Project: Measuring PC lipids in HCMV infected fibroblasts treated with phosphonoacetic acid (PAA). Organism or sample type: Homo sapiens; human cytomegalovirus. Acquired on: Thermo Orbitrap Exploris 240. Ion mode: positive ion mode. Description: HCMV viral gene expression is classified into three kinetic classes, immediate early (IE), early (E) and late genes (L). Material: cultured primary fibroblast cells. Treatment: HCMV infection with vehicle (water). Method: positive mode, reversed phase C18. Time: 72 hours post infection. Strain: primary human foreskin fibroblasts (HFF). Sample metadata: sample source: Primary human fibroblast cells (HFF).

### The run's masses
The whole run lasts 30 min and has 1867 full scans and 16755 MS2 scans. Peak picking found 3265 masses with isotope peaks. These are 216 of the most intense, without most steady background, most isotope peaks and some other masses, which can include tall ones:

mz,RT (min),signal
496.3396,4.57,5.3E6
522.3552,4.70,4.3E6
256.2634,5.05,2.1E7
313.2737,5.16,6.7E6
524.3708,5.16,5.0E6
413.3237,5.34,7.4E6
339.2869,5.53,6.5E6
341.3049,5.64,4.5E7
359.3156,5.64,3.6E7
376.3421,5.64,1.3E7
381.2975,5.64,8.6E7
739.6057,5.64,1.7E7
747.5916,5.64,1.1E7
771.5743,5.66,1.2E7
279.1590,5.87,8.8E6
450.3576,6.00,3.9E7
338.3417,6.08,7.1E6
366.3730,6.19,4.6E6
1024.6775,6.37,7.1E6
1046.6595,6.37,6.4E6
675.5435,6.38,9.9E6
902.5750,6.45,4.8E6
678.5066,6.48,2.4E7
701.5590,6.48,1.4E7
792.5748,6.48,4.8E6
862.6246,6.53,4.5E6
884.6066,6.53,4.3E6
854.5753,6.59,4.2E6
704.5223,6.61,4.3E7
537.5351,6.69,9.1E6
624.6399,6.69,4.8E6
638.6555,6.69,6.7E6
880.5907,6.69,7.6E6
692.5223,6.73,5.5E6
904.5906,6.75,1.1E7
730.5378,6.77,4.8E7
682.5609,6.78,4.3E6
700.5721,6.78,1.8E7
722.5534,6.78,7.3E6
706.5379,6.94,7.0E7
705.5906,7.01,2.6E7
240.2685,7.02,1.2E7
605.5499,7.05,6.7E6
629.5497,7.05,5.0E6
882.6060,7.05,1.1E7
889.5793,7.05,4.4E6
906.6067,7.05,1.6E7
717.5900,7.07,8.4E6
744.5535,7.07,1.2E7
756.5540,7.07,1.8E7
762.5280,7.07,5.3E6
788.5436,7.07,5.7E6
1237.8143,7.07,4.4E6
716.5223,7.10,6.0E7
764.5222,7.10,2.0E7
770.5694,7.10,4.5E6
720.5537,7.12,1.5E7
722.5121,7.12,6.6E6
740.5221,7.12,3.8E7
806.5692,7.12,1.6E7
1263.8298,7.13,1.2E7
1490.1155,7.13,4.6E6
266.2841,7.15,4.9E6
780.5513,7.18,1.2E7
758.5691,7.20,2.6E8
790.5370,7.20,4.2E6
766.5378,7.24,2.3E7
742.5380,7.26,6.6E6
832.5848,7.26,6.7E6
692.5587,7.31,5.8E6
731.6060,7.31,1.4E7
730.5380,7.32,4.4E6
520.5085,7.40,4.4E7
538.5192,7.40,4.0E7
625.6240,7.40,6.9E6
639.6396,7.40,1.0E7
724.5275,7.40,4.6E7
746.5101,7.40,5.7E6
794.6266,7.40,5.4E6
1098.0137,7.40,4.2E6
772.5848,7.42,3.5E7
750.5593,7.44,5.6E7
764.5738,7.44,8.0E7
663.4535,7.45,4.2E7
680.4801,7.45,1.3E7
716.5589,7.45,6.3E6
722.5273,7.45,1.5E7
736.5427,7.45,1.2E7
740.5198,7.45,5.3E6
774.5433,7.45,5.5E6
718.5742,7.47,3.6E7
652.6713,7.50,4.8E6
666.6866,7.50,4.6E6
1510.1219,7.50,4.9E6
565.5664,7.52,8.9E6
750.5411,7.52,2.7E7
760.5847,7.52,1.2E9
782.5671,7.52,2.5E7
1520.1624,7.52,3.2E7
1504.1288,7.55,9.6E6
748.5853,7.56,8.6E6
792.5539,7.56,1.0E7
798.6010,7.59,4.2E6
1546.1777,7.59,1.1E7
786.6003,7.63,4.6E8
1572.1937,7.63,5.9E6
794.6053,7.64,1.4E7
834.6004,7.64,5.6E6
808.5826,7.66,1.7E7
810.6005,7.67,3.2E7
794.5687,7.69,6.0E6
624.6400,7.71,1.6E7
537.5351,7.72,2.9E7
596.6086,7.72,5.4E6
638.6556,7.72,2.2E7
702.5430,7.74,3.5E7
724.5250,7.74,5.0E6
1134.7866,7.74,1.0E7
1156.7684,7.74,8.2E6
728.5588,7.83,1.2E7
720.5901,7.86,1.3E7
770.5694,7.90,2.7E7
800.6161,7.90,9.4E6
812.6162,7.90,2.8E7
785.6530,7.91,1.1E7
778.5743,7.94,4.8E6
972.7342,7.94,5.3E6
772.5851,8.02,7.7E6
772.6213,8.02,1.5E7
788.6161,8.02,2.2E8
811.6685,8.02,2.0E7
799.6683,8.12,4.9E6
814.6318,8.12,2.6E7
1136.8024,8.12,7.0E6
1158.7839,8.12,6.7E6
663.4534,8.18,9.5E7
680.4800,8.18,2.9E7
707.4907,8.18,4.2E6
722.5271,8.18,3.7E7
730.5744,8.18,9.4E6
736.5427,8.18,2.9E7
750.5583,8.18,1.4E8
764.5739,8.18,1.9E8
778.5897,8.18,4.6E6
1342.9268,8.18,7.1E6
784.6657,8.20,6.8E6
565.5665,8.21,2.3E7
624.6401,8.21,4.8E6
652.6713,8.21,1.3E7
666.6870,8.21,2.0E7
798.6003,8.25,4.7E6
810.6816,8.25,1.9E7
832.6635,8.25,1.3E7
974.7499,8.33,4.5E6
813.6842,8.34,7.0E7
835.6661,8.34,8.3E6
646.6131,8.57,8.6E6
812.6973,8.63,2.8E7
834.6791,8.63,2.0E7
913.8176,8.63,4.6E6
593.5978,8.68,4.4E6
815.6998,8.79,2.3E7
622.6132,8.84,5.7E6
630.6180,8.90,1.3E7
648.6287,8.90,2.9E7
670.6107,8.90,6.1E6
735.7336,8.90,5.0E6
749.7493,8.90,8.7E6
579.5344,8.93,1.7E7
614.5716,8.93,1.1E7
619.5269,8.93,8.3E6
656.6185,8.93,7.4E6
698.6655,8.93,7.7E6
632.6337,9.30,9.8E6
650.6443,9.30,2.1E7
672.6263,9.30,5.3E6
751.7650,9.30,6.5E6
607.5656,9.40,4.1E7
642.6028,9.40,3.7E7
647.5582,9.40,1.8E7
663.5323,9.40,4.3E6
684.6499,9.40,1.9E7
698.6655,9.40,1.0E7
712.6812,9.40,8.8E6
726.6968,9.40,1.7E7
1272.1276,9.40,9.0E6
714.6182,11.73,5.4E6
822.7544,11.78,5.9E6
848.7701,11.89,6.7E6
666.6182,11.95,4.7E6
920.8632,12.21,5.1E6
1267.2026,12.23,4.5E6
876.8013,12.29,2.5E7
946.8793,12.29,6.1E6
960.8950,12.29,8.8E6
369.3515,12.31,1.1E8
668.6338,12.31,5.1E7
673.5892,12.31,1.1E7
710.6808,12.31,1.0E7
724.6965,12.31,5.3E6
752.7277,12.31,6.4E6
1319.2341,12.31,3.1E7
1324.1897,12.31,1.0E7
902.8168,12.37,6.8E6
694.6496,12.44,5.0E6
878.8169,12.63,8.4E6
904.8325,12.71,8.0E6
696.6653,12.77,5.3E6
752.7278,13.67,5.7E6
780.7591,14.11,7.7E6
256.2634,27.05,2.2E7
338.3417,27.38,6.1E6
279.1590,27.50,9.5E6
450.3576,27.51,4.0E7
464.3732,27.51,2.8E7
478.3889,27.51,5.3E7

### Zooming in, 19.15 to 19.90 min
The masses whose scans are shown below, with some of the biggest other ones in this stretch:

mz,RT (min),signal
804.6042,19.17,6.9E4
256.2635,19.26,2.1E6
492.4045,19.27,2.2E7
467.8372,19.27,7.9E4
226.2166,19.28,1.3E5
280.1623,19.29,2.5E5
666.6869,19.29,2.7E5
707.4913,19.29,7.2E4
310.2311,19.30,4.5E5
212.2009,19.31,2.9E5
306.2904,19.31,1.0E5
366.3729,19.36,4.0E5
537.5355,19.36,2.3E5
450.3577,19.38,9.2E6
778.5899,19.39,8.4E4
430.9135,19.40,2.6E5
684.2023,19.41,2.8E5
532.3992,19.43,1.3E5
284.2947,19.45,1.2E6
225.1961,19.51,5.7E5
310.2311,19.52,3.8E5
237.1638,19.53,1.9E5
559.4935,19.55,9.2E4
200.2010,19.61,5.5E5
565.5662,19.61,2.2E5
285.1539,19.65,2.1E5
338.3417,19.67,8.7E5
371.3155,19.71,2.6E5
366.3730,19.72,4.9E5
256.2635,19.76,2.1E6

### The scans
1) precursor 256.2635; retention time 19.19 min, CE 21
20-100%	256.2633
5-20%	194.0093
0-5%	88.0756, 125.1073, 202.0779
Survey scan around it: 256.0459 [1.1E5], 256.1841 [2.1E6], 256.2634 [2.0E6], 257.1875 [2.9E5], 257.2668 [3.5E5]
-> Composition C16H34NO+; not identified further. Possibly formed in the source. The spectrum may be mixed.

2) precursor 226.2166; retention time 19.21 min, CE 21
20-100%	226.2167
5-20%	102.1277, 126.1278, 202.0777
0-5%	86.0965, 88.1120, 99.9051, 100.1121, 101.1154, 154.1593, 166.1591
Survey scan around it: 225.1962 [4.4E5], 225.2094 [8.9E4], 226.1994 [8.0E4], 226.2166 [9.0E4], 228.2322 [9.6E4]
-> Best ion formula, uncertain: C14H28NO+. A better scan would help confirm this.
Peaks:
  226.2167 C14H28NO+ precursor
  166.1591 C11H20N+
  154.1593 C10H20N+
  126.1278 C8H16N+
  102.1277 C6H16N+
  100.1121 C6H14N+
  88.1120 C5H14N+
  86.0965 C5H12N+

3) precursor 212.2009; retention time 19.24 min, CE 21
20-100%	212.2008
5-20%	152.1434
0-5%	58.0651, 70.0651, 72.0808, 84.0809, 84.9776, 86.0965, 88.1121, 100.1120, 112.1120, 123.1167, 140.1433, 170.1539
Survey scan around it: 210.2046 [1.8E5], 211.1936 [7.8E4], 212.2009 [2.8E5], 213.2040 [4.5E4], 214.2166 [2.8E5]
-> Composition C13H26NO+; not identified further.
Peaks:
  212.2008 C13H26NO+ precursor
  170.1539 C10H20NO+
  152.1434 C10H18N+
  140.1433 C9H18N+
  123.1167 C9H15+
  112.1120 C7H14N+
  100.1120 C6H14N+
  88.1121 C5H14N+
  86.0965 C5H12N+
  84.0809 C5H10N+
  72.0808 C4H10N+
  70.0651 C4H8N+
  58.0651 C3H8N+

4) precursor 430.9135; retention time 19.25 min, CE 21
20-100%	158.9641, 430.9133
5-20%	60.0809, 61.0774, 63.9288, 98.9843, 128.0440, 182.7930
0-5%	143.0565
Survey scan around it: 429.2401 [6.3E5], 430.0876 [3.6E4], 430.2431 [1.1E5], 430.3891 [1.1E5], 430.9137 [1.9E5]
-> Reads as salt cluster ion. The spectrum may be mixed.

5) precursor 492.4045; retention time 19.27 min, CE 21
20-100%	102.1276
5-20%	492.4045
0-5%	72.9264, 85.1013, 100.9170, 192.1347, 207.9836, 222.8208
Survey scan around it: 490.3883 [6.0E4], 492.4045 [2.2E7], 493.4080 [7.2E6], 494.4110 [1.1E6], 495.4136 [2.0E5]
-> Best ion formula, uncertain: C30H54NO4+.
Peaks:
  492.4045 C30H54NO4+ precursor
  102.1276 C6H16N+
  85.1013 C6H13+

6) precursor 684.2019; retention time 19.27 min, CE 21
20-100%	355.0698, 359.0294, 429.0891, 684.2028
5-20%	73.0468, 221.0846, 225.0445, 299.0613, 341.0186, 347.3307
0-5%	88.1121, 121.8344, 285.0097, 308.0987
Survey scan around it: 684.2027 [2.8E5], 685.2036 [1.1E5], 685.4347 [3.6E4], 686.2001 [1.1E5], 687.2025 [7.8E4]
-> Reads as siloxane background ion.

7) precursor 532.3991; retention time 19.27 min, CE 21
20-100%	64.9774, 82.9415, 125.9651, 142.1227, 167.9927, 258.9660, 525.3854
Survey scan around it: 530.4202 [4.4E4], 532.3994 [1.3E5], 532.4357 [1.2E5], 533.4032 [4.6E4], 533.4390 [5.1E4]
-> Best ion formula, uncertain: C32H54NO5+. A better scan would help confirm this.
Peaks:
  142.1227 C8H16NO+

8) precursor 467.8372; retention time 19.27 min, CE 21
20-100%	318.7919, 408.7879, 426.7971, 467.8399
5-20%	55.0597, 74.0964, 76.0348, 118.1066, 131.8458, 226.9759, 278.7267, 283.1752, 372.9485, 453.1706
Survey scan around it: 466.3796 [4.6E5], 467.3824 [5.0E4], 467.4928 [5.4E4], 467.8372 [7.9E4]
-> Reads as inorganic or metal-containing ion. The spectrum may be mixed.

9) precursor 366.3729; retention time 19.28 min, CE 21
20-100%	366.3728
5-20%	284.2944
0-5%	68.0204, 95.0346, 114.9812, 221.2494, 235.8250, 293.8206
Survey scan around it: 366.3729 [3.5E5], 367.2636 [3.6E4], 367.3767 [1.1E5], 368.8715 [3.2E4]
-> Best ion formula, uncertain: C24H48NO+.
Structure candidates for C24H47NO [M+H]+, most likely first:
  12% N-cyclohexyloctadecanamide, CCCCCCCCCCCCCCCCCC(=O)NC1CCCCC1
  88% other
Peaks:
  366.3728 C24H48NO+ precursor
  284.2944 C18H38NO+

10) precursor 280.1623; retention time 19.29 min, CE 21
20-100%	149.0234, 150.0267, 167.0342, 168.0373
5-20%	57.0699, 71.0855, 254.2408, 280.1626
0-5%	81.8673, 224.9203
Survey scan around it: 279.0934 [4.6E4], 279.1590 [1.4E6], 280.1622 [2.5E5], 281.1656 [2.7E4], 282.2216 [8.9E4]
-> Tentatively MEHP, CCCCC(CC)COC(=O)c1ccccc1C(=O)O (C16H22O4, [M+H]+). What was isolated is the M+1 isotope of that ion.

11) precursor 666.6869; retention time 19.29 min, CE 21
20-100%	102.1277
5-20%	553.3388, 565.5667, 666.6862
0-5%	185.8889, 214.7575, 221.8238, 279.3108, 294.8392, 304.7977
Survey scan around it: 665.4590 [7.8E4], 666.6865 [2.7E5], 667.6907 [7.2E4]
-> Candidate ion formulas, none certain: C42H88N3O2+, score 0.11.

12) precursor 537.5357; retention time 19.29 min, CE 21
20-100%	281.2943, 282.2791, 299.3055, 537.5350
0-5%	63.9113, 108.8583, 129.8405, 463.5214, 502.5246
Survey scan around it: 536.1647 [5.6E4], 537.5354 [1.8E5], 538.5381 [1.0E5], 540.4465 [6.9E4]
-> [M+H]+ of C34H68N2O2; probably N-[2-(hexadecanoylamino)ethyl]hexadecanamide, CCCCCCCCCCCCCCCC(=O)NCCNC(=O)CCCCCCCCCCCCCCC or a near isomer. Likely class: Fatty Acyls.
Peaks:
  537.5350 C34H69N2O2+ precursor
  299.3055 C18H39N2O+
  282.2791 C18H36NO+
  281.2943 C18H37N2+

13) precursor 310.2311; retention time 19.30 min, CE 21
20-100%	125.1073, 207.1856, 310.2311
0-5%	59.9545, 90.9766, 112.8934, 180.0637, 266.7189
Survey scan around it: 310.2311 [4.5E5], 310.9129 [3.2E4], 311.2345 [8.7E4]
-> Best ion formula, uncertain: C17H32N3S+.
Structure candidates for C17H31N3S [M+H]+, most likely first:
  46% N,N'-dicyclohexylthiomorpholine-4-carboximidamide, C1CCC(N=C(NC2CCCCC2)N2CCSCC2)CC1
  54% other
Peaks:
  310.2311 C17H32N3S+ precursor
  207.1856 C13H23N2+
  125.1073 C7H13N2+

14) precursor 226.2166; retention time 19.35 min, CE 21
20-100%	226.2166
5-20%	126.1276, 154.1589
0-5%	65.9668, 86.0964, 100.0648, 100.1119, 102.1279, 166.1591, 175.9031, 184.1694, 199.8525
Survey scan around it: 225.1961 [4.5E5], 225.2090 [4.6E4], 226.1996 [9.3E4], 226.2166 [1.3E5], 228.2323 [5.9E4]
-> Best ion formula, uncertain: C14H28NO+.
Peaks:
  226.2166 C14H28NO+ precursor
  184.1694 C11H22NO+
  166.1591 C11H20N+
  154.1589 C10H20N+
  126.1276 C8H16N+
  102.1279 C6H16N+
  100.1119 C6H14N+
  86.0964 C5H12N+

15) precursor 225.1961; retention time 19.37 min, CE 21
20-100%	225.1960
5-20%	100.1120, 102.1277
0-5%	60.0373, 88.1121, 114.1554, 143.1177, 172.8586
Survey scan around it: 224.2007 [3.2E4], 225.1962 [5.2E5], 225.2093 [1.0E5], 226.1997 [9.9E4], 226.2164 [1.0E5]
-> Dicyclohexylurea, O=C(NC1CCCCC1)NC1CCCCC1; C13H24N2O, [M+H]+. No standard was run.
Structure candidates for C13H24N2O [M+H]+, most likely first:
  92% Dicyclohexylurea, O=C(NC1CCCCC1)NC1CCCCC1
  8% other
Peaks:
  225.1960 C13H25N2O+ precursor
  143.1177 C7H15N2O+ (*NC(=O)NC1CCCCC1)
  102.1277 C6H16N+
  100.1120 C6H14N+ (*NC1CCCCC1)
  88.1121 C5H14N+

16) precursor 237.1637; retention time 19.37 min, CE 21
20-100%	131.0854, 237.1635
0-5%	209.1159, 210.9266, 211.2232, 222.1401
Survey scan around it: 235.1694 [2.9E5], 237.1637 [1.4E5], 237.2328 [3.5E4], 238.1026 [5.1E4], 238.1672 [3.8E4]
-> Composition C18H21+; not identified further.
Peaks:
  237.1635 C18H21+ precursor
  131.0854 C10H11+

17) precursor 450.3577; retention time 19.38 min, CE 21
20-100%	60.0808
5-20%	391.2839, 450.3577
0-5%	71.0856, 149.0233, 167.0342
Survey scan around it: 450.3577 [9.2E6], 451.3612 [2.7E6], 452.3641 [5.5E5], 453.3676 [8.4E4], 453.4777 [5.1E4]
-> Composition C27H48NO4+; not identified further.
Peaks:
  450.3577 C27H48NO4+ precursor
  391.2839 C24H39O4+
  60.0808 C3H10N+

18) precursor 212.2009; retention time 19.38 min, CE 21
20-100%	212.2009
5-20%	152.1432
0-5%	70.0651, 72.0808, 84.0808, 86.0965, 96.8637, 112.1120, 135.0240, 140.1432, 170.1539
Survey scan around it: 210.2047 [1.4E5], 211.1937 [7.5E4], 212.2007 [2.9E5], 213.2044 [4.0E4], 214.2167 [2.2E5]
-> Composition C13H26NO+; not identified further.
Peaks:
  212.2009 C13H26NO+ precursor
  170.1539 C10H20NO+
  152.1432 C10H18N+
  140.1432 C9H18N+
  112.1120 C7H14N+
  86.0965 C5H12N+
  84.0808 C5H10N+
  72.0808 C4H10N+
  70.0651 C4H8N+

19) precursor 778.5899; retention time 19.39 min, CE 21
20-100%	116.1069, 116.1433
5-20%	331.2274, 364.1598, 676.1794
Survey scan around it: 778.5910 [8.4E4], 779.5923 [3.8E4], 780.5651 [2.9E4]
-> Unknown.

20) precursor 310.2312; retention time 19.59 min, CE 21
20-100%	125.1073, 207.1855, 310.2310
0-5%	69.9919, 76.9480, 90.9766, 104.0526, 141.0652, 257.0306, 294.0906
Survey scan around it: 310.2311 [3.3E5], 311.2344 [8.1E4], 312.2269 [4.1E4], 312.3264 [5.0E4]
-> Best ion formula, uncertain: C17H32N3S+.
Structure candidates for C17H31N3S [M+H]+, most likely first:
  46% N,N'-dicyclohexylthiomorpholine-4-carboximidamide, C1CCC(N=C(NC2CCCCC2)N2CCSCC2)CC1
  54% other
Peaks:
  310.2310 C17H32N3S+ precursor
  207.1855 C13H23N2+
  125.1073 C7H13N2+
  104.0526 C4H10NS+

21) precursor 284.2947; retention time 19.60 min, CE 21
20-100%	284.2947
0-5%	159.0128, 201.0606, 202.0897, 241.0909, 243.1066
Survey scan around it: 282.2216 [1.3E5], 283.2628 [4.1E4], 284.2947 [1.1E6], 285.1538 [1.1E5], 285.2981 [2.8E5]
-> Best ion formula, uncertain: C18H38NO+. A better scan would help confirm this.

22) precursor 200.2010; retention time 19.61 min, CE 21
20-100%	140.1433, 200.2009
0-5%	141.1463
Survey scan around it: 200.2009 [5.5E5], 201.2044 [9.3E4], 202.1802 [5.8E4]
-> C12H26NO+; most likely C12H25NO as [M+H]+. No structure assigned.
Peaks:
  200.2009 C12H26NO+ precursor
  140.1433 C9H18N+

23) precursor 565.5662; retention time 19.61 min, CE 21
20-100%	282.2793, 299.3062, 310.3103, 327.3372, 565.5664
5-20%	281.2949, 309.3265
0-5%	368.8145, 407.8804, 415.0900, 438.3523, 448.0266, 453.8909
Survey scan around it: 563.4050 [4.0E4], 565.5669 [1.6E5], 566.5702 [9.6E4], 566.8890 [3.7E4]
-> [M+H]+ of C36H72N2O2; probably N-[2-(hexadecanoylamino)ethyl]octadecanamide, CCCCCCCCCCCCCCCCCC(=O)NCCNC(=O)CCCCCCCCCCCCCCC or a near isomer.
Peaks:
  565.5664 C36H73N2O2+ precursor
  327.3372 C20H43N2O+
  310.3103 C20H40NO+
  309.3265 C20H41N2+
  299.3062 C18H39N2O+
  282.2793 C18H36NO+
  281.2949 C18H37N2+

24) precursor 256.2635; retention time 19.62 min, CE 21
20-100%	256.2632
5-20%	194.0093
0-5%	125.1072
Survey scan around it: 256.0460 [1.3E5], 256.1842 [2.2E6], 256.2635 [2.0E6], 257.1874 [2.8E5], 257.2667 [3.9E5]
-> Composition C16H34NO+; not identified further. Possibly formed in the source. The spectrum may be mixed.

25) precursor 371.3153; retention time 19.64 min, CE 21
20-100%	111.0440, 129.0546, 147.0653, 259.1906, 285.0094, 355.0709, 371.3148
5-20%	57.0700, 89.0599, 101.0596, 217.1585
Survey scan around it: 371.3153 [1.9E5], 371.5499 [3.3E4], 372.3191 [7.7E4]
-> Likely Di(2-ethylhexyl) adipate, CCCCC(CC)COC(=O)CCCCC(=O)OCC(CC)CCCC (C22H42O4, [M+H]+). Likely class: Fatty Acyls.
Structure candidates for C22H42O4 [M+H]+, most likely first:
  73% Di(2-ethylhexyl) adipate, CCCCC(CC)COC(=O)CCCCC(=O)OCC(CC)CCCC
  7% Dioctyl adipate, CCCCCCCCOC(=O)CCCCC(=O)OCCCCCCCC
  20% other
Peaks:
  371.3148 C22H43O4+ precursor
  259.1906 C14H27O4+ (*OC(=O)CCCCC(=O)OCC(CC)CCCC)
  147.0653 C6H11O4+
  129.0546 C6H9O3+
  111.0440 C6H7O2+
  101.0596 C5H9O2+
  57.0700 C4H9+ (*CCCC)

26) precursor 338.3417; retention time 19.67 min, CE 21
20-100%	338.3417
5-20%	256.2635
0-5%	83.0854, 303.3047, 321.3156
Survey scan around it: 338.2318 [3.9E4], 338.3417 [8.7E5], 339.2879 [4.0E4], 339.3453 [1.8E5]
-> C22H44NO+; most likely C22H43NO as [M+H]+. No structure assigned.
Structure candidates for C22H43NO [M+H]+, most likely first:
  11% N-cyclohexylhexadecanamide, CCCCCCCCCCCCCCCC(=O)NC1CCCCC1
  89% other
Peaks:
  338.3417 C22H44NO+ precursor
  321.3156 C22H41O+
  303.3047 C22H39+
  256.2635 C16H34NO+
  83.0854 C6H11+

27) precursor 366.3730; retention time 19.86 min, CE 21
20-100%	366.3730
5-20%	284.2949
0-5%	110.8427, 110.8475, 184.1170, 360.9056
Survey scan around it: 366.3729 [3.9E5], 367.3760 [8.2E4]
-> Composition C24H48NO+; not identified further.
Structure candidates for C24H47NO [M+H]+, most likely first:
  8% N-cyclohexyloctadecanamide, CCCCCCCCCCCCCCCCCC(=O)NC1CCCCC1
  3% N-(3-ethylcyclobutyl)octadecanamide, CCCCCCCCCCCCCCCCCC(=O)NC1CC(CC)C1
  89% other
Peaks:
  366.3730 C24H48NO+ precursor
  284.2949 C18H38NO+

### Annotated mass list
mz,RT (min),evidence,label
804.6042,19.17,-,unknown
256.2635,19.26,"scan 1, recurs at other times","probably C16H34NO+ (the spectrum may be mixed) (perhaps background, or a peak's tail)"
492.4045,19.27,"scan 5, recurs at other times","tentatively C30H54NO4+ (perhaps background, or a peak's tail)"
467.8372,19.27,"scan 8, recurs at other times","probably an inorganic or metal-containing ion (perhaps background, or a peak's tail)"
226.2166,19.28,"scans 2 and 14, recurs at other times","tentatively C14H28NO+ (perhaps background, or a peak's tail)"
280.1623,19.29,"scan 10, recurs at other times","perhaps an isotope peak of C16H23O4+ (perhaps background, or a peak's tail)"
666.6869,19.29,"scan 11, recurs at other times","unknown (perhaps background, or a peak's tail)"
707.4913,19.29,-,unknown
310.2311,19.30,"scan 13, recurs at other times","tentatively C17H32N3S+ (perhaps background, or a peak's tail)"
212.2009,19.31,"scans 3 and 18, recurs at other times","C13H26NO+ (perhaps background, or a peak's tail)"
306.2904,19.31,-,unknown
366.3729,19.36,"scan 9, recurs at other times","tentatively C24H48NO+ (perhaps background, or a peak's tail)"
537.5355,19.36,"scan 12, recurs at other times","likely N-[2-(hexadecanoylamino)ethyl]hexadecanamide or an isomer, C34H68N2O2 [M+H]+, usually a lab contaminant (perhaps background, or a peak's tail)"
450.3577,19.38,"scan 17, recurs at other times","C27H48NO4+ (perhaps background, or a peak's tail)"
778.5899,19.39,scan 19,unknown
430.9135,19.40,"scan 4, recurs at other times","probably a salt cluster ion (perhaps background, or a peak's tail)"
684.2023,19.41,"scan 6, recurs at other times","probably a siloxane background ion (perhaps background, or a peak's tail)"
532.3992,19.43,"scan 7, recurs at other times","tentatively C32H54NO5+ (perhaps background, or a peak's tail)"
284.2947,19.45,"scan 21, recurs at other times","tentatively C18H38NO+ (perhaps background, or a peak's tail)"
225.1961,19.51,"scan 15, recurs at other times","Dicyclohexylurea, C13H24N2O [M+H]+, usually a lab contaminant (perhaps background, or a peak's tail)"
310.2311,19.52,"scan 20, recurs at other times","tentatively C17H32N3S+ (perhaps background, or a peak's tail)"
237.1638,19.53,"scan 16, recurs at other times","C18H21+ (perhaps background, or a peak's tail)"
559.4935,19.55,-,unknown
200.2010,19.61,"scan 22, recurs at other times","probably C12H25NO [M+H]+ (perhaps background, or a peak's tail)"
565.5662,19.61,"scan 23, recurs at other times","likely N-[2-(hexadecanoylamino)ethyl]octadecanamide or an isomer, C36H72N2O2 [M+H]+, usually a lab contaminant (perhaps background, or a peak's tail)"
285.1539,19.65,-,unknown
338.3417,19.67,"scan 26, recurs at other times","probably C22H43NO [M+H]+ (perhaps background, or a peak's tail)"
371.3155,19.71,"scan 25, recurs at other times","likely Di(2-ethylhexyl) adipate, C22H42O4 [M+H]+, usually a lab contaminant (perhaps background, or a peak's tail)"
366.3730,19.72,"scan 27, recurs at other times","C24H48NO+ (perhaps background, or a peak's tail)"
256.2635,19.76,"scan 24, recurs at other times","probably C16H34NO+ (the spectrum may be mixed) (perhaps background, or a peak's tail)"